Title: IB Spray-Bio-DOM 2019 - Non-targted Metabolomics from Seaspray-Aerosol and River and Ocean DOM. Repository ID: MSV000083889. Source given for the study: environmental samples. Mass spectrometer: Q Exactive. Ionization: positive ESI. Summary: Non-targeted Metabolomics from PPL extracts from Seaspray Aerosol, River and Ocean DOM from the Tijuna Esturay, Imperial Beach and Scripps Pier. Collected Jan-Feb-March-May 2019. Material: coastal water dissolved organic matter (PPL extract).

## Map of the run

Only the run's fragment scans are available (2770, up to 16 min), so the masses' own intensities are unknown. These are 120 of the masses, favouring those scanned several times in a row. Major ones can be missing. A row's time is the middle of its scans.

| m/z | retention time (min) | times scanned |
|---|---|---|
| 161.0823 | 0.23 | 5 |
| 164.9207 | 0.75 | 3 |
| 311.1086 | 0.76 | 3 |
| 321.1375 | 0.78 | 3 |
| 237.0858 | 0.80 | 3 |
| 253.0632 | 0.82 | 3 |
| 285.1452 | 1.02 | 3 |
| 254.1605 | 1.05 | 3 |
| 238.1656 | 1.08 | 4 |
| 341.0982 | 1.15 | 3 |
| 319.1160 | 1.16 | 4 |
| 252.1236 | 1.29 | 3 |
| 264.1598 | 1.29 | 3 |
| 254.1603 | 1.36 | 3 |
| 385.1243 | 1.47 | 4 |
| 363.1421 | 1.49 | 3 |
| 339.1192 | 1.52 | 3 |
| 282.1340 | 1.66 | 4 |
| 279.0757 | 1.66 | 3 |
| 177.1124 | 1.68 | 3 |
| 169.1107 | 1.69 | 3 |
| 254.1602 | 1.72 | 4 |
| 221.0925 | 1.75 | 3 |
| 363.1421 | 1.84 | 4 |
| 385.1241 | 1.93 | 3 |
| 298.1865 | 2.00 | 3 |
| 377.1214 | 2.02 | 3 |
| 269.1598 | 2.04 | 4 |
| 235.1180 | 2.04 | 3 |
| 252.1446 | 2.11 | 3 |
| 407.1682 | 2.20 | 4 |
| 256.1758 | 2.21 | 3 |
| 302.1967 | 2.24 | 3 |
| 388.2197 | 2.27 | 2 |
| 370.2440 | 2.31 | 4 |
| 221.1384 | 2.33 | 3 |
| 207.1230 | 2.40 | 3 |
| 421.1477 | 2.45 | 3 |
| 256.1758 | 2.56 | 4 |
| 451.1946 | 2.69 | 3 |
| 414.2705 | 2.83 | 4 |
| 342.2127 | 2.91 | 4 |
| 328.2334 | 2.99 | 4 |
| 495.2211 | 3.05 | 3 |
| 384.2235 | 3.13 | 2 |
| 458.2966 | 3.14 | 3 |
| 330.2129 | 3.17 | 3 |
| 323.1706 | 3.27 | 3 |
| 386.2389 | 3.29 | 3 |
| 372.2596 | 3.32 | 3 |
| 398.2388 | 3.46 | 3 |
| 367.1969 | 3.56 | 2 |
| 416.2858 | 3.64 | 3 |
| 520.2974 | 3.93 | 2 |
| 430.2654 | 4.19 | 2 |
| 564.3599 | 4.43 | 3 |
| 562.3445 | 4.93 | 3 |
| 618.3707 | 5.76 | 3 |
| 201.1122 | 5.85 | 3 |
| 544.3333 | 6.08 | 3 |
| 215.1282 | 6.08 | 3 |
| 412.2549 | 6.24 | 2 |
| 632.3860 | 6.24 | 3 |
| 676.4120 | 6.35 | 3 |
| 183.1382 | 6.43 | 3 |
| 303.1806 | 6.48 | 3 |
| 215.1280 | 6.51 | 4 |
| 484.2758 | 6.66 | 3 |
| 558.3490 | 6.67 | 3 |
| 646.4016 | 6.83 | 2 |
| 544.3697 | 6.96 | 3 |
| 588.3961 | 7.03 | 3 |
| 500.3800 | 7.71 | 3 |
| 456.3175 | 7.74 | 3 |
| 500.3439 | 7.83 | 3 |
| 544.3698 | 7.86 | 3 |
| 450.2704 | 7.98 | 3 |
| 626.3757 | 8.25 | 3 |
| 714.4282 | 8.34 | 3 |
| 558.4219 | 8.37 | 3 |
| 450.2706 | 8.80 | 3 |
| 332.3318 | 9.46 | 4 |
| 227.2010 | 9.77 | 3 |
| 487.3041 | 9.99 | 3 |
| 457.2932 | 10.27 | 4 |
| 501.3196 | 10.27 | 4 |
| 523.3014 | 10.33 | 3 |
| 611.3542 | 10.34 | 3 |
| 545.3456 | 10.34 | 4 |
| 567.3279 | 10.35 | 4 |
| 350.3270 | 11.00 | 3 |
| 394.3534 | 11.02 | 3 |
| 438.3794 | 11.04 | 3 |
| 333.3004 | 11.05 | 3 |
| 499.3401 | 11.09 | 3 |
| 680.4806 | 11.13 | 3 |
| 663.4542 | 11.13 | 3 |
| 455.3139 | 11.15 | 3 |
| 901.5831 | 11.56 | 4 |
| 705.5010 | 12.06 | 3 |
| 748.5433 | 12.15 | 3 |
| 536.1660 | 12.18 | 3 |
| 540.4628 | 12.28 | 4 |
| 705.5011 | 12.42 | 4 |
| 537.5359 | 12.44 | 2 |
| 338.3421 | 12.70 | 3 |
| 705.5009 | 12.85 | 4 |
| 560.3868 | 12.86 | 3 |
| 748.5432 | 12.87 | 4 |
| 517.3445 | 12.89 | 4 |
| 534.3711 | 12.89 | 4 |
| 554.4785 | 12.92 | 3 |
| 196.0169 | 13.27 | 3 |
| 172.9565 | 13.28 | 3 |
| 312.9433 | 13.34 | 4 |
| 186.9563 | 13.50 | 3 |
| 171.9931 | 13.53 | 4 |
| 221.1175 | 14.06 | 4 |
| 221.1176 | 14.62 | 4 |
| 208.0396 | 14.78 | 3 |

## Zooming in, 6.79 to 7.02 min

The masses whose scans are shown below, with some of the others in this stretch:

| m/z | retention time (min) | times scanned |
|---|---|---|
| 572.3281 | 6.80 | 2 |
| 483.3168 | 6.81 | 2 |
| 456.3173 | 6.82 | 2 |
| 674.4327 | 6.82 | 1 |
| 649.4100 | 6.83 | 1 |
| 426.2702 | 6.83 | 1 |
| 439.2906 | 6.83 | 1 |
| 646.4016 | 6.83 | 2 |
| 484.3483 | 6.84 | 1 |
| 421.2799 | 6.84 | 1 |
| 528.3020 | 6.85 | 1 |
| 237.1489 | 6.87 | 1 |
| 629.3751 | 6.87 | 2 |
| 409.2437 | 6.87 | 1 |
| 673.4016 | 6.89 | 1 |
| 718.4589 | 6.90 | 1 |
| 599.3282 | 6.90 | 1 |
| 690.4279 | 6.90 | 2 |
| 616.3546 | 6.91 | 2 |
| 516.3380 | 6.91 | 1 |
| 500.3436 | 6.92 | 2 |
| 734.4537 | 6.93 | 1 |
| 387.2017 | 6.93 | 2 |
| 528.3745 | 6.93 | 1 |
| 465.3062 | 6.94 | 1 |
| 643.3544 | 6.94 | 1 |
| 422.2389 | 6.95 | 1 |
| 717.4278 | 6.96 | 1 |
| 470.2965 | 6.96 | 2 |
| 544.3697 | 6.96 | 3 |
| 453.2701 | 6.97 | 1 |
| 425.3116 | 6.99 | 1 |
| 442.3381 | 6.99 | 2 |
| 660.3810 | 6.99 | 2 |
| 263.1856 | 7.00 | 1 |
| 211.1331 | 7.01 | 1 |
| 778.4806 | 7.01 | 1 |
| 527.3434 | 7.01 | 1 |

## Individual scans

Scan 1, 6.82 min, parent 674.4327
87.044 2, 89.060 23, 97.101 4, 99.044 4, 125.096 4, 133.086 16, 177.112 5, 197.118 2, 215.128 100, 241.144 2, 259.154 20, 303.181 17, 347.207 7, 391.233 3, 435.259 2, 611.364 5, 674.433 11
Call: Ion C31H64NO14+, likely [M+NH4]+ of C31H60O14; structure open. Confidence 0.94.
Assigned peaks:
  89.060 = C4H9O2+
  125.096 = C8H13O+
  215.128 = C11H19O4+
  259.154 = C13H23O5+
  303.181 = C15H27O6+
  347.207 = C17H31O7+
  611.364 = C29H55O13+
  674.433 = C31H64NO14+ (precursor)

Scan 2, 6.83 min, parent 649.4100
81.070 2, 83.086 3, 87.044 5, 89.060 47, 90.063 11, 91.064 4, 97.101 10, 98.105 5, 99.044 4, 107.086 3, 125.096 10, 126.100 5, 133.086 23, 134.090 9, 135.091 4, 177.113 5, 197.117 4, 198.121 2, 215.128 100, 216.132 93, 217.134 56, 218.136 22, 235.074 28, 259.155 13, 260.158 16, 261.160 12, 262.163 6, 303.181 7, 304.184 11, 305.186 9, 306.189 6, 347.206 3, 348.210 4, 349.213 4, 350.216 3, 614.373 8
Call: Fragments with one fitting formula: 125.096 C8H13O+, 97.101 C7H13+, 89.060 C4H9O2+. Possible markers: 89.060 (polyethylene glycol unit).

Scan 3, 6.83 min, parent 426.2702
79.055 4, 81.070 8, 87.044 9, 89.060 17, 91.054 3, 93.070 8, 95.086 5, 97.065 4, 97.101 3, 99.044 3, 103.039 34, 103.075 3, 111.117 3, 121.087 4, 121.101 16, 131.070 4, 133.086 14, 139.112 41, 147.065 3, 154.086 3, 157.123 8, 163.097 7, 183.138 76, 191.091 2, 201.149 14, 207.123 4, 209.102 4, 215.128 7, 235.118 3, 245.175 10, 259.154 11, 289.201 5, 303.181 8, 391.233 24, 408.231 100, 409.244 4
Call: Ion C19H40NO9+, likely [M+NH4]+ of C19H36O9; structure open. A better scan would help confirm this. Confidence 0.87.
Assigned peaks:
  81.070 = C6H9+
  87.044 = C4H7O2+
  89.060 = C4H9O2+
  93.070 = C7H9+
  95.086 = C7H11+
  97.065 = C6H9O+
  103.039 = C4H7O3+
  121.101 = C9H13+
  139.112 = C9H15O+
  157.123 = C9H17O2+
  163.097 = C7H15O4+
  183.138 = C11H19O2+
  201.149 = C11H21O3+
  209.102 = C8H17O6+
  215.128 = C11H19O4+
  245.175 = C13H25O4+ (C6H15NO5 lost)
  289.201 = C15H29O5+ (C4H11NO4 lost)
  391.233 = C19H35O8+ (H2O + NH3 lost)

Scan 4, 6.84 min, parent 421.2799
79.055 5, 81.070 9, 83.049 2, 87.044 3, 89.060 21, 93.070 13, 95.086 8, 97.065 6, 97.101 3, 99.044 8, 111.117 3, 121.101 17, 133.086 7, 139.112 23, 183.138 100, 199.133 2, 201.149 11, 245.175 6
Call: Ion formula C21H41O8+; adduct and structure open. This ion alone may not settle the call. Confidence 0.98.
Assigned peaks:
  79.055 = C6H7+
  81.070 = C6H9+
  89.060 = C4H9O2+
  93.070 = C7H9+
  95.086 = C7H11+
  97.065 = C6H9O+
  99.044 = C5H7O2+
  121.101 = C9H13+
  139.112 = C9H15O+
  183.138 = C11H19O2+
  201.149 = C11H21O3+
  245.175 = C13H25O4+ (C8H16O4 lost)

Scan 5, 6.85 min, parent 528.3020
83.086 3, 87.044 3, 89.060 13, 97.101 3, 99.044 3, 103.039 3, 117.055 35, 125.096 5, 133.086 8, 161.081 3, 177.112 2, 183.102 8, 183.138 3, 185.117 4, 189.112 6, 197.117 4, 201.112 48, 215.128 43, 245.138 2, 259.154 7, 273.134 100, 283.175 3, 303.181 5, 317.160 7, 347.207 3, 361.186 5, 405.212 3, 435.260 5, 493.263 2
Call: Ion C23H46NO12+, likely [M+NH4]+ of C23H42O12; structure open. Confidence 0.98.
Assigned peaks:
  89.060 = C4H9O2+
  117.055 = C5H9O3+
  125.096 = C8H13O+
  183.102 = C10H15O3+
  189.112 = C9H17O4+
  197.117 = C11H17O3+
  201.112 = C10H17O4+
  215.128 = C11H19O4+
  259.154 = C13H23O5+
  273.134 = C13H21O6+
  303.181 = C15H27O6+
  435.260 = C21H39O9+ (C2H7NO3 lost)

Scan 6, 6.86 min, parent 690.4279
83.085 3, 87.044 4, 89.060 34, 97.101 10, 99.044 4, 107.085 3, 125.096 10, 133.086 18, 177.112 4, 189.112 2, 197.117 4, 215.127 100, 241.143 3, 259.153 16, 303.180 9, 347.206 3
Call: Ion C31H64NO15+, likely [M+NH4]+ of C31H60O15; structure open. Confidence 0.97.
Assigned peaks:
  87.044 = C4H7O2+
  89.060 = C4H9O2+
  97.101 = C7H13+
  125.096 = C8H13O+
  197.117 = C11H17O3+
  215.127 = C11H19O4+
  259.153 = C13H23O5+
Candidates for C31H60O15 [M+NH4]+, with the chance of each:
  0.20 O=C(O)CCCCCCCC(=O)OCCOCCOCCOCCOCCOCCOCCOCCOCCOCCOCCO (in silico)
  0.80 not listed

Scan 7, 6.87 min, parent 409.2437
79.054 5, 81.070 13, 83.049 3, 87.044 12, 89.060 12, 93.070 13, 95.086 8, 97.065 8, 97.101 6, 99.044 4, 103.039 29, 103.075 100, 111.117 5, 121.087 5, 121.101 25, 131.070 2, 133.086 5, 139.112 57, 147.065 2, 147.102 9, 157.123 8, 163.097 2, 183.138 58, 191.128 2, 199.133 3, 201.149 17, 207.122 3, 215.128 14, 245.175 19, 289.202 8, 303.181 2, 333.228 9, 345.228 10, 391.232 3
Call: Appears at about the same time as scan 3, and the two masses fit one molecule, C19H36O9, as [M+NH4]+ there and [M+H]+ here. The ion is then C19H37O9+.
Assigned peaks:
  79.054 = C6H7+
  81.070 = C6H9+
  87.044 = C4H7O2+
  89.060 = C4H9O2+
  93.070 = C7H9+
  95.086 = C7H11+
  97.065 = C6H9O+
  97.101 = C7H13+
  99.044 = C5H7O2+
  103.039 = C4H7O3+
  103.075 = C5H11O2+
  111.117 = C8H15+
  121.087 = C5H13O3+
  121.101 = C9H13+
  139.112 = C9H15O+
  147.102 = C7H15O3+
  157.123 = C9H17O2+
  183.138 = C11H19O2+
  201.149 = C11H21O3+
  215.128 = C11H19O4+ (C8H18O5 lost)
  245.175 = C13H25O4+ (C6H12O5 lost)
  289.202 = C15H29O5+ (C4H8O4 lost)
  333.228 = C17H33O6+ (C2H4O3 lost)
  345.228 = C18H33O6+ (CH2O2 + H2O lost)

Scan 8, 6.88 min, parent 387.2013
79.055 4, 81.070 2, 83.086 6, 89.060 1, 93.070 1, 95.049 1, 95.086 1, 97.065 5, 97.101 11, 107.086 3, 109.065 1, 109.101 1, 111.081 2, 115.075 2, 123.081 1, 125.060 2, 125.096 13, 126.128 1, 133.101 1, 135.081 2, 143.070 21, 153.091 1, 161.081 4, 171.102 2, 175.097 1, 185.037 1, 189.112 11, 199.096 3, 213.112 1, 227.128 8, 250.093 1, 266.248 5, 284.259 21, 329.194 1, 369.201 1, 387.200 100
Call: Tentative composition C19H31O8+. Confidence 0.81.
Assigned peaks:
  79.055 = C6H7+
  81.070 = C6H9+
  83.086 = C6H11+
  89.060 = C4H9O2+
  93.070 = C7H9+
  95.086 = C7H11+
  97.065 = C6H9O+
  97.101 = C7H13+
  107.086 = C8H11+
  109.065 = C7H9O+
  109.101 = C8H13+
  111.081 = C7H11O+
  115.075 = C6H11O2+
  125.060 = C7H9O2+
  125.096 = C8H13O+
  135.081 = C9H11O+
  143.070 = C7H11O3+
  153.091 = C9H13O2+
  161.081 = C7H13O4+
  171.102 = C9H15O3+
  175.097 = C8H15O4+
  189.112 = C9H17O4+ (C10H14O4 lost)
  199.096 = C10H15O4+ (C9H16O4 lost)
  213.112 = C11H17O4+ (C8H14O4 lost)
  227.128 = C12H19O4+ (C7H12O4 lost)
  387.200 = C19H31O8+ (precursor)

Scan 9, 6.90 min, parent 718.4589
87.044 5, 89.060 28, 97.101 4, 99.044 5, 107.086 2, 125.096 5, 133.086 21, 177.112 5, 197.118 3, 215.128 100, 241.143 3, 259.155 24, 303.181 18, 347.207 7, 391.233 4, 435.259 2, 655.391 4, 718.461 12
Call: Ion C33H68NO15+, likely [M+NH4]+ of C33H64O15; structure open. Confidence 0.92.
Assigned peaks:
  87.044 = C4H7O2+
  89.060 = C4H9O2+
  97.101 = C7H13+
  99.044 = C5H7O2+
  125.096 = C8H13O+
  215.128 = C11H19O4+
  259.155 = C13H23O5+
  303.181 = C15H27O6+
  347.207 = C17H31O7+
  655.391 = C31H59O14+
  718.461 = C33H68NO15+ (precursor)

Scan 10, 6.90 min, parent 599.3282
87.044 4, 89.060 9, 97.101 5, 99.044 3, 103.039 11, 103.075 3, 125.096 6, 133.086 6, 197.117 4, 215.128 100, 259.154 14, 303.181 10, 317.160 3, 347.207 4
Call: Ion formula C27H51O14+; adduct and structure open. This ion alone may not settle the call. Confidence 0.91.
Assigned peaks:
  89.060 = C4H9O2+
  97.101 = C7H13+
  103.039 = C4H7O3+
  125.096 = C8H13O+
  215.128 = C11H19O4+
  259.154 = C13H23O5+
  303.181 = C15H27O6+

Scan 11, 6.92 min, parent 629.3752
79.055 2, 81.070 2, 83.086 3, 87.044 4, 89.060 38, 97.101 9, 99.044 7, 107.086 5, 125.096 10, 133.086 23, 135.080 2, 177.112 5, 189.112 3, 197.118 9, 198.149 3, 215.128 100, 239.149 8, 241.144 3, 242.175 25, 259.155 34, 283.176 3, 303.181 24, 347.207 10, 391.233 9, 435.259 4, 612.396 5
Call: Ion C29H57O14+, likely [M+H]+ of C29H56O14; structure open. Confidence 0.93.
Assigned peaks:
  89.060 = C4H9O2+
  97.101 = C7H13+
  99.044 = C5H7O2+
  107.086 = C8H11+
  125.096 = C8H13O+
  197.118 = C11H17O3+
  215.128 = C11H19O4+
  239.149 = C10H23O6+
  259.155 = C13H23O5+
  303.181 = C15H27O6+
  347.207 = C17H31O7+
  391.233 = C19H35O8+
  435.259 = C21H39O9+ (C8H18O5 lost)
Candidates for C29H56O14 [M+H]+, with the chance of each:
  0.14 O=C(O)CCCCCCCC(=O)OCCOCCOCCOCCOCCOCCOCCOCCOCCOCCO (in silico)
  0.03 O=C(CCCCCCCC(=O)OCCOCCOCCOCCOCCO)OCCOCCOCCOCCOCCO (in silico)
  0.03 O=C(CCCCCCCC(=O)OCCOCCOCCOCCOCCOCCO)OCCOCCOCCOCCO (in silico)
  0.80 not listed

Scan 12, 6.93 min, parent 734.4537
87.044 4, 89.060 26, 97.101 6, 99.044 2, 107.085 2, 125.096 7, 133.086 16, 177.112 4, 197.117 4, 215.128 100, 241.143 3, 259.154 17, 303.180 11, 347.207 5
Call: Ion C33H68NO16+, likely [M+NH4]+ of C33H64O16; structure open. Confidence 0.87.
Assigned peaks:
  89.060 = C4H9O2+
  97.101 = C7H13+
  125.096 = C8H13O+
  215.128 = C11H19O4+
  259.154 = C13H23O5+
  303.180 = C15H27O6+
  347.207 = C17H31O7+

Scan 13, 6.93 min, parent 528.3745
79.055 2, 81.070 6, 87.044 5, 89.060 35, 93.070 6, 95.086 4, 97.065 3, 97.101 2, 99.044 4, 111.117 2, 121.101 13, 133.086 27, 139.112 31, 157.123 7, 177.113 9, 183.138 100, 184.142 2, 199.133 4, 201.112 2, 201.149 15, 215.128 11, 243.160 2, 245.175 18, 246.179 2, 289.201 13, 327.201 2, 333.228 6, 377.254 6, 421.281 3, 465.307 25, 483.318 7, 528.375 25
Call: Ion C25H54NO10+, likely [M+NH4]+ of C25H50O10; structure open. Confidence 0.87.
Assigned peaks:
  81.070 = C6H9+
  87.044 = C4H7O2+
  89.060 = C4H9O2+
  93.070 = C7H9+
  99.044 = C5H7O2+
  121.101 = C9H13+
  139.112 = C9H15O+
  157.123 = C9H17O2+
  183.138 = C11H19O2+
  201.149 = C11H21O3+
  215.128 = C11H19O4+
  245.175 = C13H25O4+
  289.201 = C15H29O5+
  465.307 = C23H45O9+
  483.318 = C23H47O10+ (C2H7N lost)
  528.375 = C25H54NO10+ (precursor)

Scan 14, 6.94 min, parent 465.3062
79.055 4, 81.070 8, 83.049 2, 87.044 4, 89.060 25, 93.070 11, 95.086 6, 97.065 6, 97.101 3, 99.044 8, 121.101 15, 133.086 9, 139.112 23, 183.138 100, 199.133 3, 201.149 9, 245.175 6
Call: Ion formula C23H45O9+; adduct and structure open. This ion alone may not settle the call. Confidence 0.95.
Assigned peaks:
  79.055 = C6H7+
  81.070 = C6H9+
  89.060 = C4H9O2+
  93.070 = C7H9+
  95.086 = C7H11+
  97.065 = C6H9O+
  99.044 = C5H7O2+
  121.101 = C9H13+
  139.112 = C9H15O+
  183.138 = C11H19O2+
  201.149 = C11H21O3+
  245.175 = C13H25O4+

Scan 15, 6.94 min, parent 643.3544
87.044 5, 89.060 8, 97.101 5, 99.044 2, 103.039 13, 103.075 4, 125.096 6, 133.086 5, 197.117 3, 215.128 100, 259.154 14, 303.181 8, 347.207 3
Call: Ion formula C29H55O15+; adduct and structure open. This ion alone may not settle the call. Confidence 0.97.
Assigned peaks:
  87.044 = C4H7O2+
  89.060 = C4H9O2+
  97.101 = C7H13+
  103.039 = C4H7O3+
  103.075 = C5H11O2+
  125.096 = C8H13O+
  215.128 = C11H19O4+
  259.154 = C13H23O5+
  303.181 = C15H27O6+

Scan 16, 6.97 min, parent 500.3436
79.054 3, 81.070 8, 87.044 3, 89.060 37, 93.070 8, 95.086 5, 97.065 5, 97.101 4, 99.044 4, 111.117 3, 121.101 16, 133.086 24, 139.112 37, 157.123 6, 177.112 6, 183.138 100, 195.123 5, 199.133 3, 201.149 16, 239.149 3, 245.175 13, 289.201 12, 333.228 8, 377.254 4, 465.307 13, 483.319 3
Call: Ion C23H50NO10+, likely [M+NH4]+ of C23H46O10; structure open. Confidence 0.99.
Assigned peaks:
  81.070 = C6H9+
  89.060 = C4H9O2+
  93.070 = C7H9+
  95.086 = C7H11+
  97.065 = C6H9O+
  121.101 = C9H13+
  139.112 = C9H15O+
  157.123 = C9H17O2+
  183.138 = C11H19O2+
  195.123 = C8H19O5+
  201.149 = C11H21O3+
  245.175 = C13H25O4+
  465.307 = C23H45O9+ (H2O + NH3 lost)

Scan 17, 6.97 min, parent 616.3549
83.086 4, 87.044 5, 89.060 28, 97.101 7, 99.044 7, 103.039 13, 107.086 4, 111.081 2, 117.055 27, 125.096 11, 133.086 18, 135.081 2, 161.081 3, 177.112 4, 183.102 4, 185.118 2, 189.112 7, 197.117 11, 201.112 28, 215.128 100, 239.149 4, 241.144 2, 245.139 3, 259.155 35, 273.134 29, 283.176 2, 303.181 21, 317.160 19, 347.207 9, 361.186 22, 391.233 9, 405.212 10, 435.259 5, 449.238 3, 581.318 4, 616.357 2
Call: Ion C27H54NO14+, likely [M+NH4]+ of C27H50O14; structure open. Confidence 0.92. Likely class: Carboxylic acids and derivatives. A better scan would help confirm this.
Assigned peaks:
  87.044 = C4H7O2+
  89.060 = C4H9O2+
  97.101 = C7H13+
  99.044 = C5H7O2+
  103.039 = C4H7O3+
  117.055 = C5H9O3+
  125.096 = C8H13O+
  183.102 = C10H15O3+
  189.112 = C9H17O4+
  197.117 = C11H17O3+
  201.112 = C10H17O4+
  215.128 = C11H19O4+
  259.155 = C13H23O5+
  273.134 = C13H21O6+
  303.181 = C15H27O6+
  317.160 = C15H25O7+
  347.207 = C17H31O7+
  391.233 = C19H35O8+
  435.259 = C21H39O9+ (C6H15NO5 lost)
  616.357 = C27H54NO14+ (precursor)

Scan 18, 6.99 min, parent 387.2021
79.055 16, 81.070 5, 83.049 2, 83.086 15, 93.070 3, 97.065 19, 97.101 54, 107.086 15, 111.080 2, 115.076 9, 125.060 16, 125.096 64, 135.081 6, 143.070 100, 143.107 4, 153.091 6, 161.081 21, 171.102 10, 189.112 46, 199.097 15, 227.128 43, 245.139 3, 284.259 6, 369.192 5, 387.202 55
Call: Tentative composition C19H31O8+. Confidence 0.81.
Assigned peaks:
  79.055 = C6H7+
  81.070 = C6H9+
  83.086 = C6H11+
  97.065 = C6H9O+
  97.101 = C7H13+
  107.086 = C8H11+
  115.076 = C6H11O2+
  125.060 = C7H9O2+
  125.096 = C8H13O+
  135.081 = C9H11O+
  143.070 = C7H11O3+
  153.091 = C9H13O2+
  161.081 = C7H13O4+
  171.102 = C9H15O3+
  189.112 = C9H17O4+ (C10H14O4 lost)
  199.097 = C10H15O4+ (C9H16O4 lost)
  227.128 = C12H19O4+ (C7H12O4 lost)
  369.192 = C19H29O7+ (H2O lost)
  387.202 = C19H31O8+ (precursor)

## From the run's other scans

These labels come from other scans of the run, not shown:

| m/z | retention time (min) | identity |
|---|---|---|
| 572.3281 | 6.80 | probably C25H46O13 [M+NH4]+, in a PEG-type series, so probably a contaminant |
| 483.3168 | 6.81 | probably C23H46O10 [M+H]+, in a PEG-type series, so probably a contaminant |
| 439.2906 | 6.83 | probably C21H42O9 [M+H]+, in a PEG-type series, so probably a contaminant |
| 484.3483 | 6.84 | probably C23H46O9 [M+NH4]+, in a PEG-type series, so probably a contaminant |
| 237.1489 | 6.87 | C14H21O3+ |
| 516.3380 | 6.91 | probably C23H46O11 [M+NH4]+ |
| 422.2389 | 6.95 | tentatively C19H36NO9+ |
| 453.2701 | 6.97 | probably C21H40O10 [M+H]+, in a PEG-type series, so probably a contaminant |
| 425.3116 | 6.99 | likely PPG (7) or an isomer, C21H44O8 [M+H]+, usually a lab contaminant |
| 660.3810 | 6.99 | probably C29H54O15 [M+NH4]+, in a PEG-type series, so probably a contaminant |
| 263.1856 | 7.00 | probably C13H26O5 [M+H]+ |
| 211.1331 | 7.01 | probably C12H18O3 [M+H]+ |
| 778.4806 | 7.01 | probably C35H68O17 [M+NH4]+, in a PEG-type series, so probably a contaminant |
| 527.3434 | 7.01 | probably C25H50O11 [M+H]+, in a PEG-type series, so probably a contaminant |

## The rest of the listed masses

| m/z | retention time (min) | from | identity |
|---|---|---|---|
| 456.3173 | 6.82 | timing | probably [M+NH4]+ of the molecule that gives 439.2906 (C21H42O9), in a PEG-type series, so probably a contaminant |
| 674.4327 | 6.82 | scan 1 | probably C31H60O14 [M+NH4]+, in a PEG-type series, so probably a contaminant |
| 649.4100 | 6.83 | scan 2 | unknown |
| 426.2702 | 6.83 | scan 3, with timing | probably [M+NH4]+ of the molecule that gives 409.2437 (C19H36O9), in a PEG-type series, so probably a contaminant |
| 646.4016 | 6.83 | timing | probably [M+NH4]+ of the molecule that gives 629.3751 (C29H56O14), in a PEG-type series, so probably a contaminant |
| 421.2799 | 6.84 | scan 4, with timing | probably [M+H-H2O]+ of the molecule that gives 439.2906 (C21H42O9), in a PEG-type series, so probably a contaminant |
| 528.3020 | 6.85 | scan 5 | probably C23H42O12 [M+NH4]+, in a PEG-type series, so probably a contaminant |
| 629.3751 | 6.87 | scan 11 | probably C29H56O14 [M+H]+, in a PEG-type series, so probably a contaminant |
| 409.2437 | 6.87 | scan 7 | probably C19H36O9 [M+H]+, in a PEG-type series, so probably a contaminant |
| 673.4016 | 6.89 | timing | probably [M+H]+ of the molecule that gives 690.4279 (C31H60O15), in a PEG-type series, so probably a contaminant |
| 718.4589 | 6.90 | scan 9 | probably C33H64O15 [M+NH4]+, in a PEG-type series, so probably a contaminant |
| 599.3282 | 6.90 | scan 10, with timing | probably [M+H]+ of the molecule that gives 616.3546 (C27H50O14), in a PEG-type series, so probably a contaminant |
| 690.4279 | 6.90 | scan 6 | probably C31H60O15 [M+NH4]+, in a PEG-type series, so probably a contaminant |
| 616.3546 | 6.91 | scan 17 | probably C27H50O14 [M+NH4]+, in a PEG-type series, so probably a contaminant |
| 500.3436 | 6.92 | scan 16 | probably C23H46O10 [M+NH4]+, in a PEG-type series, so probably a contaminant |
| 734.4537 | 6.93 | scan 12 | probably C33H64O16 [M+NH4]+, in a PEG-type series, so probably a contaminant |
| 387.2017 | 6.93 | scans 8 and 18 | tentatively C19H31O8+ |
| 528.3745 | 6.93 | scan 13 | probably C25H50O10 [M+NH4]+, in a PEG-type series, so probably a contaminant |
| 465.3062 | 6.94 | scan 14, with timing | probably [M+H-H2O]+ of the molecule that gives 500.3436 (C23H46O10), in a PEG-type series, so probably a contaminant |
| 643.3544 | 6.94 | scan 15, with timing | probably [M+H]+ of the molecule that gives 660.3810 (C29H54O15), in a PEG-type series, so probably a contaminant |
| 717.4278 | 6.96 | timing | probably [M+H]+ of the molecule that gives 734.4537 (C33H64O16), in a PEG-type series, so probably a contaminant |
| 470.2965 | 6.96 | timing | probably [M+NH4]+ of the molecule that gives 453.2701 (C21H40O10), in a PEG-type series, so probably a contaminant |
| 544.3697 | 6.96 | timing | probably [M+NH4]+ of the molecule that gives 527.3434 (C25H50O11), in a PEG-type series, so probably a contaminant |
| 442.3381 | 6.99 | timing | probably [M+NH4]+ of the molecule that gives 425.3116 (likely PPG (7) or an isomer), usually a lab contaminant |

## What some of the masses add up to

- At 6.83 min, 3 masses probably come from one molecule, C21H42O9, in a PEG-type series, so probably a contaminant: 439.2906 [M+H]+, 456.3173 [M+NH4]+ and 421.2799 [M+H-H2O]+.
- At 6.87 min, 2 masses probably come from one molecule, C29H56O14, in a PEG-type series, so probably a contaminant: 629.3751 [M+H]+ and 646.4016 [M+NH4]+.
- At 6.87 min, 2 masses probably come from one molecule, C19H36O9, in a PEG-type series, so probably a contaminant: 409.2437 [M+H]+ and 426.2702 [M+NH4]+.
- At 6.90 min, 2 masses probably come from one molecule, C31H60O15, in a PEG-type series, so probably a contaminant: 690.4279 [M+NH4]+ and 673.4016 [M+H]+.
- At 6.91 min, 2 masses probably come from one molecule, C27H50O14, in a PEG-type series, so probably a contaminant: 616.3546 [M+NH4]+ and 599.3282 [M+H]+.
- At 6.92 min, 2 masses probably come from one molecule, C23H46O10, in a PEG-type series, so probably a contaminant: 500.3436 [M+NH4]+ and 465.3062 [M+H-H2O]+.
- At 6.93 min, 2 masses probably come from one molecule, C33H64O16, in a PEG-type series, so probably a contaminant: 734.4537 [M+NH4]+ and 717.4278 [M+H]+.
- At 6.97 min, 2 masses probably come from one molecule, C21H40O10, in a PEG-type series, so probably a contaminant: 453.2701 [M+H]+ and 470.2965 [M+NH4]+.
- At 6.99 min, 2 masses probably come from one molecule, likely PPG (7) or an isomer (C21H44O8), usually a lab contaminant: 425.3116 [M+H]+ and 442.3381 [M+NH4]+.
- At 6.99 min, 2 masses probably come from one molecule, C29H54O15, in a PEG-type series, so probably a contaminant: 660.3810 [M+NH4]+ and 643.3544 [M+H]+.
- At 7.01 min, 2 masses probably come from one molecule, C25H50O11, in a PEG-type series, so probably a contaminant: 527.3434 [M+H]+ and 544.3697 [M+NH4]+.